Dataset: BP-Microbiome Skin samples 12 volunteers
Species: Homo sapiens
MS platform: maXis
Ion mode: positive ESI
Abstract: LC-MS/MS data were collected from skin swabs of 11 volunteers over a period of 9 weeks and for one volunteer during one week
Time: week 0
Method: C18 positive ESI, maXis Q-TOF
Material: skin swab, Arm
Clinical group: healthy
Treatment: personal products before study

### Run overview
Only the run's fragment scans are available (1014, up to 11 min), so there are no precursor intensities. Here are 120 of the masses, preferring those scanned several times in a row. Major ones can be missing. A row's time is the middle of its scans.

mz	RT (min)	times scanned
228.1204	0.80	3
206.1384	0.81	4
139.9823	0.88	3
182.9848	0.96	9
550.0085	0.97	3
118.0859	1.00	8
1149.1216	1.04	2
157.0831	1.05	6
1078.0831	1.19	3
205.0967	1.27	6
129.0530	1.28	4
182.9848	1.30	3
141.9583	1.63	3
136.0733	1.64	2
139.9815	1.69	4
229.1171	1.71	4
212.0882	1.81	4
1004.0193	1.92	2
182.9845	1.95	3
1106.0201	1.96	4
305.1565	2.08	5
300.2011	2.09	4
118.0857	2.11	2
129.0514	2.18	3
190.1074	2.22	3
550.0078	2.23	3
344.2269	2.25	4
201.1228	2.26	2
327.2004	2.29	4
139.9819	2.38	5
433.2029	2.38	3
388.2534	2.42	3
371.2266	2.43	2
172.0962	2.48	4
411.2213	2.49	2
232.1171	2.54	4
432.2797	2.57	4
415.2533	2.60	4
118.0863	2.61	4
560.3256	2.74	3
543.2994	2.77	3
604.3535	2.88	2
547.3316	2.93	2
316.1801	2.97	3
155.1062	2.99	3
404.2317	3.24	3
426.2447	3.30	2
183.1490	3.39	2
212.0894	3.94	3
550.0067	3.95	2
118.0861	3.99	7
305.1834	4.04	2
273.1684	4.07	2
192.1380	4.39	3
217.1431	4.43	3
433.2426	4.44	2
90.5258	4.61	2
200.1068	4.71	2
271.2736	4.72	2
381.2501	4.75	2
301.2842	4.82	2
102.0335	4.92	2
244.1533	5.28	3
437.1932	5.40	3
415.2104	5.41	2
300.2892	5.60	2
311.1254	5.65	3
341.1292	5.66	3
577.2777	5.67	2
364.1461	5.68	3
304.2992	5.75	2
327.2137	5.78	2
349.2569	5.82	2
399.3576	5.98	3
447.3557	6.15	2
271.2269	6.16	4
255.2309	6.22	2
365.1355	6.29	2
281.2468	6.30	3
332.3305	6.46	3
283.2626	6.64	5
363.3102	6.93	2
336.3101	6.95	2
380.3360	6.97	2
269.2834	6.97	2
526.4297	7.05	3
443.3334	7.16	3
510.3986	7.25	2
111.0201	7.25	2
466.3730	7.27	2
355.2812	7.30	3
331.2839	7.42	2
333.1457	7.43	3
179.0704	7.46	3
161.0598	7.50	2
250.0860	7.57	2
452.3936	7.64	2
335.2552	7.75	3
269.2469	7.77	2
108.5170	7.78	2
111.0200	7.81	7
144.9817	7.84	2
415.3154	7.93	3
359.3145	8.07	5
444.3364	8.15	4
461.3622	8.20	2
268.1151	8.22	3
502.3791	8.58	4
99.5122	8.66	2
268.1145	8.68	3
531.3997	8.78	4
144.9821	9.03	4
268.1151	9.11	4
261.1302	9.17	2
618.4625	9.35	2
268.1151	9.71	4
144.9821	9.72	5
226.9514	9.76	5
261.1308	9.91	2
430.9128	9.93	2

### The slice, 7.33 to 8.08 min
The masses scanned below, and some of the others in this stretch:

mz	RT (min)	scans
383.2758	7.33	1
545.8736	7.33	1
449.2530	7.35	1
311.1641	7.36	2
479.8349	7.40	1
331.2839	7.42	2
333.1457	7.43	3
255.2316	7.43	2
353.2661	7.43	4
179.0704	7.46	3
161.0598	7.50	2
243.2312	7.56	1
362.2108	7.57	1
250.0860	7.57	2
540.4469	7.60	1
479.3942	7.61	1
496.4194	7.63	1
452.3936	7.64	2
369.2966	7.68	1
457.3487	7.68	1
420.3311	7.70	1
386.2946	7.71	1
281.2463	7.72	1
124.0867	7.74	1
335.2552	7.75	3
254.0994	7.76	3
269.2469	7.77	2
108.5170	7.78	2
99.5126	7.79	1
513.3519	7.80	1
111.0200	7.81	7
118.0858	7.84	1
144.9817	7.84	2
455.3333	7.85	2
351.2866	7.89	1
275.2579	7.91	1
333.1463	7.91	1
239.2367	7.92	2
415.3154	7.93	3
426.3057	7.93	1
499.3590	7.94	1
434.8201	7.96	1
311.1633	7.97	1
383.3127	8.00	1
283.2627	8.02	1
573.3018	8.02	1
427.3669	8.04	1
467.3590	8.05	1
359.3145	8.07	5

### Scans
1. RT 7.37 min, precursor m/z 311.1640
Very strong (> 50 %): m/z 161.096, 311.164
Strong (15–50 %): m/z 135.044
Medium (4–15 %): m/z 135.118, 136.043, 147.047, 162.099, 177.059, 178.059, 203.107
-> [M+H]+ of C20H22O3: Avobenzone, COc1ccc(C(=O)CC(=O)c2ccc(C(C)(C)C)cc2)cc1. (p = 0.92). Likely class: Linear 1,3-diarylpropanoids.
Fragment ions: 135.044 C8H7O2+ methylenedioxybenzyl or methoxybenzoyl | 161.096 C11H13O+ (piece *C(=O)c1ccc(C(C)(C)C)cc1) | 203.107 C13H15O2+ (piece *C(=O)CC(=O)c1ccc(C(C)(C)C)cc1) | 311.164 precursor
Possible structures for C20H22O3 [M+H]+ (probability): Avobenzone, COc1ccc(C(=O)CC(=O)c2ccc(C(C)(C)C)cc2)cc1 (92%) | none of these (8%)

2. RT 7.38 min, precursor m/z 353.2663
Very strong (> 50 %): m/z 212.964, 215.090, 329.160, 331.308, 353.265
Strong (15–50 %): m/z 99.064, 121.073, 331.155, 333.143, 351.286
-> Tentative composition C19H38NaO4+. Another ion of the same compound would help confirm this. Much of the strong signal is not assigned to this ion.

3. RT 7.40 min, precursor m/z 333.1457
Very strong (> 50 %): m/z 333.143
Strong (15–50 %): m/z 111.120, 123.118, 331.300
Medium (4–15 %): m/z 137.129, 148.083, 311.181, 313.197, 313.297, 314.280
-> Elutes with scan 1, and the two masses fit one molecule, C20H22O3, as [M+H]+ there and [M+Na]+ here. That would make the ion C20H22NaO3+.

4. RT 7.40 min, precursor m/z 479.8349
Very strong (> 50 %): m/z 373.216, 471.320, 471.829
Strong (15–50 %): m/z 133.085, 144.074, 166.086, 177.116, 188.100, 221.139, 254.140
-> No annotation.

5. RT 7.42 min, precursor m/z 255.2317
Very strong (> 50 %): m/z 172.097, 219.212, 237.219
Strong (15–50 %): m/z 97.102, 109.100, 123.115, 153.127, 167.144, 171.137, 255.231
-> The ion is C16H31O2+.

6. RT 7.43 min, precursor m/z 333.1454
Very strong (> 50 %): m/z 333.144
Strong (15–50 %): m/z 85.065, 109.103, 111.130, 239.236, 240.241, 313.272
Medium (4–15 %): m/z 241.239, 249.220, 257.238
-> Comes out with scan 1, and the two masses fit one molecule, C20H22O3, as [M+H]+ there and [M+Na]+ here. So this ion is probably C20H22NaO3+.

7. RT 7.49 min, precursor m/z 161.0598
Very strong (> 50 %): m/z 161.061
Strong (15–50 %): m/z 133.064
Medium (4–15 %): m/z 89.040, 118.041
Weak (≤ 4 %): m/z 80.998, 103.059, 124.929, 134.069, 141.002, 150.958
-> Ion C10H9O2+, likely [M+H]+ of C10H8O2; structure open. This scan alone may not settle the call. (p = 0.82).
Fragment ions: 80.998 C4HO2+ loss of C6H8 | 89.040 C7H5+ loss of C3H4O2 | 133.064 C9H9O+ loss of CO | 161.061 precursor
Possible structures (probability): 3-ethynyl-2-methoxybenzaldehyde, C#Cc1cccc(C=O)c1OC as [M+H]+ (7%) | 4-Methylcoumarin, Cc1cc(=O)oc2ccccc12 as [M+H]+ (5%) | 2-methyl-1H-indene-4,7-dione, CC1=CC2=C(C1)C(=O)C=CC2=O as [M+H]+ (4%) | 3-Methoxycinnamic acid, COc1cccc(C=CC(=O)O)c1 as [M+H-H2O]+ (3%) | none of these (81%)

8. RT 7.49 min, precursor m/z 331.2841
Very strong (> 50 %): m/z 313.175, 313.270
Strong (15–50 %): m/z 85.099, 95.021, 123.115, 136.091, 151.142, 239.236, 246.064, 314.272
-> Tentative composition C19H39O4+. Much of the strong signal is not assigned to this ion.

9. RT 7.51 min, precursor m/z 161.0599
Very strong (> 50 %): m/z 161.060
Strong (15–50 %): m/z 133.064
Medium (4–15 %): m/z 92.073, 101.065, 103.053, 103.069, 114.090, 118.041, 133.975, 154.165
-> Ion C10H9O2+, likely [M+H]+ of C10H8O2; structure open.

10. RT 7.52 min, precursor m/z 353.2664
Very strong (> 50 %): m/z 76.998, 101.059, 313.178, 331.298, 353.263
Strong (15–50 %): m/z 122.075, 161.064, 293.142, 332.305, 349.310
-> Tentative composition C19H38NaO4+. Another ion of the same compound would help confirm this. Much of the strong signal is not assigned to this ion.

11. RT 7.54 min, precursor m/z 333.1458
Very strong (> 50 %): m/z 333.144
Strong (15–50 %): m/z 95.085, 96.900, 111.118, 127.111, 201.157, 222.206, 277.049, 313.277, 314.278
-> Appears at about the same time as scan 1, and together they fit one molecule, C20H22O3, as [M+H]+ there and [M+Na]+ here. That would make the ion C20H22NaO3+.

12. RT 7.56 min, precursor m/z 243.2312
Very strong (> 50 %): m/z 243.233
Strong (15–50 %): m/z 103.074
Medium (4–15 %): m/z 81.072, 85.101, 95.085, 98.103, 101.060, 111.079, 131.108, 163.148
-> The ion is C15H31O2+.

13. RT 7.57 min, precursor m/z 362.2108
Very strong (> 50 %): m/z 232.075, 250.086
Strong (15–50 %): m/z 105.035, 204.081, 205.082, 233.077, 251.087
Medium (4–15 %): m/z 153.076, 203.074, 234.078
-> Tentatively Octocrylene, CCCCC(CC)COC(=O)C(C#N)=C(c1ccccc1)c1ccccc1 (C24H27NO2, [M+H]+). This scan alone may not settle the call. (p = 0.53).
Fragment ions: 204.081 C15H10N+ | 232.075 C16H10NO+ | 250.086 C16H12NO2+
Possible structures for C24H27NO2 [M+H]+ (probability): Octocrylene, CCCCC(CC)COC(=O)C(C#N)=C(c1ccccc1)c1ccccc1 (53%) | octyl 2-cyano-3,3-diphenylprop-2-enoate, CCCCCCCCOC(=O)C(C#N)=C(c1ccccc1)c1ccccc1 (3%) | none of these (44%)

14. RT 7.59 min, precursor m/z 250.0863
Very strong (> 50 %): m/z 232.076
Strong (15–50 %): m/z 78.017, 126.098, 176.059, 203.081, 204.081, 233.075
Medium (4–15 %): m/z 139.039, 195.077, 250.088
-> Ion C16H12NO2+, likely [M+H]+ of C16H11NO2; structure open. Much of the strong signal is not assigned to this ion.

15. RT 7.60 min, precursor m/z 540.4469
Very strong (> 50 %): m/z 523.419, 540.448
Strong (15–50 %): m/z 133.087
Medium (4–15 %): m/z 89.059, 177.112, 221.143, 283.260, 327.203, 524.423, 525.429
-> Tentative composition C28H62NO8+. Another ion of the same compound would help confirm this. (p = 0.66).
Fragment ions: 327.203 C14H31O8+ | 523.419 C28H59O8+ loss of NH3 | 540.448 precursor

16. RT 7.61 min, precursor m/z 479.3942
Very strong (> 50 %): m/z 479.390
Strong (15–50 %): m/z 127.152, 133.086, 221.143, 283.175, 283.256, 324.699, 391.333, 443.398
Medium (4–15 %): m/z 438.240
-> Tentative composition C26H55O7+.

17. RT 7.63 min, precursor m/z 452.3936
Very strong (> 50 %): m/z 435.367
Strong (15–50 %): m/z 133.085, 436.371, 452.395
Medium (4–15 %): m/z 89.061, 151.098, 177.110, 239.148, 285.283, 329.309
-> Ion C24H54NO6+, likely [M+NH4]+ of C24H50O6; structure open. (p = 0.93). Likely class: Organooxygen compounds. This scan alone may not settle the call.
Fragment ions: 151.098 C6H15O4+ | 239.148 C10H23O6+ | 435.367 C24H51O6+ loss of NH3 | 452.395 precursor
Possible structures for C24H50O6 [M+NH4]+ (probability): CCCCCCCCCCCCCCOCCOCCOCCOCCOCCO (47%) | none of these (53%)

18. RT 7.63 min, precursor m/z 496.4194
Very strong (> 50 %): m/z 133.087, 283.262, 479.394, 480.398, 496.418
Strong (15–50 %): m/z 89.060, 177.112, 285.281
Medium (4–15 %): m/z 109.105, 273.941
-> Tentative composition C26H58NO7+.

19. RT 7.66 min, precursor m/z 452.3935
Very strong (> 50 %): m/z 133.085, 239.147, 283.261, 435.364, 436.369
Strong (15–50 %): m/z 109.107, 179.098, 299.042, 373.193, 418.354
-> Tentative composition C24H54NO6+. Much of the strong signal is not assigned to this ion.

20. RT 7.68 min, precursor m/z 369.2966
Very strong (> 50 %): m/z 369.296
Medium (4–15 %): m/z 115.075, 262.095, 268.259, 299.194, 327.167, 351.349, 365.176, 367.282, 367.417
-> Tentative composition C20H42NaO4+. Another ion of the same compound would help confirm this.

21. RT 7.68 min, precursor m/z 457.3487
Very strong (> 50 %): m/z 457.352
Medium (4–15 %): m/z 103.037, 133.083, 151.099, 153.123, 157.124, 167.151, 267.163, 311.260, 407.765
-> Elutes with scan 17, and the two masses fit one molecule, C24H50O6, as [M+NH4]+ there and [M+Na]+ here. So this ion is probably C24H50NaO6+.

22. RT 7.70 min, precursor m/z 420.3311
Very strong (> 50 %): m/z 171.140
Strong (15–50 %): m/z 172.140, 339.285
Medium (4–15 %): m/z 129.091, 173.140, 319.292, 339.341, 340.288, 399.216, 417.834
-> Tentative composition C22H46NO6+. This scan alone may not settle the call.

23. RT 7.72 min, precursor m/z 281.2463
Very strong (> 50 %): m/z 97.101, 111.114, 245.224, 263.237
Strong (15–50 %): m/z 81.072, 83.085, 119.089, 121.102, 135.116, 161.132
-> The ion is C18H33O2+. Much of the strong signal is not assigned to this ion.

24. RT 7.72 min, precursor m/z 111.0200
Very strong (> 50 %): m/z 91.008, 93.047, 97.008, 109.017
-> Tentative composition C2H8O3P+. This scan alone may not settle the call. Much of the strong signal is not assigned to this ion.

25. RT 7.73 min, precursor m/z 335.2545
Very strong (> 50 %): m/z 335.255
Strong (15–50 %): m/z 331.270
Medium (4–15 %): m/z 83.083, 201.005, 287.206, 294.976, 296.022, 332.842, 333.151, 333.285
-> Tentative composition C19H36NaO3+. Another ion of the same compound would help confirm this.

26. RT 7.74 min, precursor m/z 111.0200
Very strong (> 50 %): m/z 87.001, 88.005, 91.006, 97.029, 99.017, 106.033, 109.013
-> Tentative composition C2H8O3P+. This scan alone may not settle the call. Much of the strong signal is not assigned to this ion.

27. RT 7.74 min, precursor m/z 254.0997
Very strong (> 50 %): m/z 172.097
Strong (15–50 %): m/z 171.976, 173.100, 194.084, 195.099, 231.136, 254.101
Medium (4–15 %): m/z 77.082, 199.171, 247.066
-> Tentative composition C10H17NNaO5+. This scan alone may not settle the call.

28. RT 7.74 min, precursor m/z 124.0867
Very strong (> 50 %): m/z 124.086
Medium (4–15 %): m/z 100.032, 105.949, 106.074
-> Tentative composition C6H10N3+. This scan alone may not settle the call.

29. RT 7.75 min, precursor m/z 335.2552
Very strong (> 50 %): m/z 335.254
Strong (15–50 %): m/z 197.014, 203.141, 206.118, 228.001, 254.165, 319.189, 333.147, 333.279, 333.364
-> Tentative composition C19H36NaO3+. Another ion of the same compound would help confirm this.

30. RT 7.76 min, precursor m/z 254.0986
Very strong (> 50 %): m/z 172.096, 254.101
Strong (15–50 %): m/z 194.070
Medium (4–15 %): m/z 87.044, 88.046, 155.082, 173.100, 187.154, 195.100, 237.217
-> Tentative composition C10H17NNaO5+. This scan alone may not settle the call.

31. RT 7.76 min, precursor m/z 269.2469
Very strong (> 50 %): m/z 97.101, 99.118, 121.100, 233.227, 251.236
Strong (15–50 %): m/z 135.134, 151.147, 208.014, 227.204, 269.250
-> The ion is C17H33O2+. Much of the strong signal is not assigned to this ion.

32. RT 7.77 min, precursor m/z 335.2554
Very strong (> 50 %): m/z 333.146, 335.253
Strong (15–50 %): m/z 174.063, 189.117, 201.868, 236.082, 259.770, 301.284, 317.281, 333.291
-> Tentative composition C19H36NaO3+. Another ion of the same compound would help confirm this. Much of the strong signal is not assigned to this ion.

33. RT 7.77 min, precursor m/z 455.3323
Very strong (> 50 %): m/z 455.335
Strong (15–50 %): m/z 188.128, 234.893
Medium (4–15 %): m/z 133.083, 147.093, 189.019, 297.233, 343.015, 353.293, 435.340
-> Tentative composition C24H48NaO6+. Another ion of the same compound would help confirm this.

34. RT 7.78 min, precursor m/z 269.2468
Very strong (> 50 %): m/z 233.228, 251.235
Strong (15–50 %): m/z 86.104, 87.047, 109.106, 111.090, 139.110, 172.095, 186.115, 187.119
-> Tentative composition C17H33O2+. Much of the strong signal is not assigned to this ion.

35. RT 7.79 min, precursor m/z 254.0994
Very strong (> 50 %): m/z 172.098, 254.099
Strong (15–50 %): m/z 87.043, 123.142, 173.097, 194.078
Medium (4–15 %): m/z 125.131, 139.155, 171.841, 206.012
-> Ion C10H17NNaO5+, likely [M+Na]+ of C10H17NO5; structure open. (p = 0.78). Likely class: Carboxylic acids and derivatives. This scan alone may not settle the call.
Fragment ions: 87.043 C4H7O2+ | 172.098 C8H14NO3+ loss of C2H3NaO2 | 194.078 C8H13NNaO3+ loss of C2H4O2 | 254.099 precursor
Possible structures for C10H17NO5 [M+Na]+ (probability): 2-[acetyl(2-acetyloxyethyl)amino]ethyl acetate, CC(=O)OCCN(CCOC(C)=O)C(C)=O (34%) | (2-acetamido-3-acetyloxybutyl) acetate, CC(=O)NC(COC(C)=O)C(C)OC(C)=O (3%) | none of these (63%)

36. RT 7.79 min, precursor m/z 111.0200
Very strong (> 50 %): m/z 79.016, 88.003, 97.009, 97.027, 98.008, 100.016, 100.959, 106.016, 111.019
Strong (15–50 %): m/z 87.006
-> Tentative composition C2H8O3P+. This scan alone may not settle the call. Much of the strong signal is not assigned to this ion.

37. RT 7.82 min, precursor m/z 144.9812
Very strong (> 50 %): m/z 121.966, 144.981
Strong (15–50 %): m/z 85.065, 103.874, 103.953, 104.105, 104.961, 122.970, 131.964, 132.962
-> Likely iron adduct ion: FeC3H7NO2+. This scan alone may not settle the call. (p = 0.93)

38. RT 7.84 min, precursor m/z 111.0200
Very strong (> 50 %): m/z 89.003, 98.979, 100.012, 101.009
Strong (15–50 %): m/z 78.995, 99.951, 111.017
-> Tentative composition C2H8O3P+. This scan alone may not settle the call.

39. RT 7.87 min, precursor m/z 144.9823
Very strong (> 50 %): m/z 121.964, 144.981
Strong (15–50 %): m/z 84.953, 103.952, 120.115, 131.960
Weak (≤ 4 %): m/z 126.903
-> Likely iron adduct ion: FeC3H7NO2+. (p = 0.95)

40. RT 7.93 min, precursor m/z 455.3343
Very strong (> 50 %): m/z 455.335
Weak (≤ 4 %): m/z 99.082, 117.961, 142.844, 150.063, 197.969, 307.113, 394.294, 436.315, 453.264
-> Tentative composition C24H48NaO6+. Another ion of the same compound would help confirm this.

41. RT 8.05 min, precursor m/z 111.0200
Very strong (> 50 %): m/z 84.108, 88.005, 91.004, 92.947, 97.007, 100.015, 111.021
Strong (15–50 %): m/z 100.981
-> Tentative composition C2H8O3P+. This scan alone may not settle the call. Much of the strong signal is not assigned to this ion.

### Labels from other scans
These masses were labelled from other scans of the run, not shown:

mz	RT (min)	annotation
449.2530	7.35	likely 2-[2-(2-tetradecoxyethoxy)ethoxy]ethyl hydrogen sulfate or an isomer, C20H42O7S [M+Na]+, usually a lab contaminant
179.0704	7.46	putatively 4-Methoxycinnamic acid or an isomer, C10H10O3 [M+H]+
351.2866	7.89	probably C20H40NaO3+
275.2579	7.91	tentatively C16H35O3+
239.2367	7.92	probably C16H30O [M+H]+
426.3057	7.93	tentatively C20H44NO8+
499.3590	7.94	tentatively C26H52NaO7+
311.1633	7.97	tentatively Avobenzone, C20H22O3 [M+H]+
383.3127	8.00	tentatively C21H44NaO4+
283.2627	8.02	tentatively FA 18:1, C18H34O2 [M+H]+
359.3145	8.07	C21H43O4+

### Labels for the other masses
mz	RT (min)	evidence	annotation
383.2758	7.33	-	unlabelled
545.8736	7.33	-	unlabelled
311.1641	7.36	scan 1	Avobenzone, C20H22O3 [M+H]+
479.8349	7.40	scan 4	unlabelled
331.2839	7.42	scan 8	tentatively C19H39O4+ (the spectrum may be mixed)
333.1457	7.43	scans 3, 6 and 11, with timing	probably [M+Na]+ of the molecule that gives 311.1641 (Avobenzone)
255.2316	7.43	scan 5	probably C16H31O2+
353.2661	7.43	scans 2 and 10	tentatively C19H38NaO4+ (the spectrum may be mixed)
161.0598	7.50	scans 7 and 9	probably C10H8O2 [M+H]+
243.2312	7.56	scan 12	probably C15H31O2+
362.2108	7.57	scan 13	tentatively Octocrylene, C24H27NO2 [M+H]+, usually a lab contaminant
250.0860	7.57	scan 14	probably C16H11NO2 [M+H]+ (the spectrum may be mixed)
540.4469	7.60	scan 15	tentatively C28H62NO8+
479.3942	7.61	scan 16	tentatively C26H55O7+
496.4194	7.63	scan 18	tentatively C26H58NO7+
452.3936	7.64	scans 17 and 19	probably C24H50O6 [M+NH4]+
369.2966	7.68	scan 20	tentatively C20H42NaO4+
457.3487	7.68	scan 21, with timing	probably [M+Na]+ of the molecule that gives 452.3936 (C24H50O6)
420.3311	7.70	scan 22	tentatively C22H46NO6+
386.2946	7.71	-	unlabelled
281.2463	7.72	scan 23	probably C18H33O2+ (the spectrum may be mixed)
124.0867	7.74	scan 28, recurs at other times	tentatively C6H10N3+ (perhaps background, or a peak's tail)
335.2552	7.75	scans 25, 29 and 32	tentatively C19H36NaO3+
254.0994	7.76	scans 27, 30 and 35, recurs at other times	probably C10H17NO5 [M+Na]+ (perhaps background, or a peak's tail)
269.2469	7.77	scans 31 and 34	probably C17H33O2+ (the spectrum may be mixed)
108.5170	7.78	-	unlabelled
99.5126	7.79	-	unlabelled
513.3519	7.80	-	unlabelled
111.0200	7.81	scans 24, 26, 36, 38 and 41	tentatively C2H8O3P+ (the spectrum may be mixed)
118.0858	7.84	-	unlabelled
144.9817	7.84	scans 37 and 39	probably an iron adduct ion
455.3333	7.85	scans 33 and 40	tentatively C24H48NaO6+
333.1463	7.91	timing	probably [M+Na]+ of the molecule that gives 311.1633 (tentatively Avobenzone)
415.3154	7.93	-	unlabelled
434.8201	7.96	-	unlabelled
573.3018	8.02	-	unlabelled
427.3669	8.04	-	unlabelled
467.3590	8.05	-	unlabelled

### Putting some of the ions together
- At 7.36 min, 2 masses probably come from one molecule, Avobenzone (C20H22O3): 311.1641 [M+H]+ and 333.1457 [M+Na]+.
- At 7.64 min, 2 masses probably come from one molecule, C24H50O6: 452.3936 [M+NH4]+ and 457.3487 [M+Na]+.
- At 7.97 min, 2 masses probably come from one molecule, tentatively Avobenzone (C20H22O3): 311.1633 [M+H]+ and 333.1463 [M+Na]+.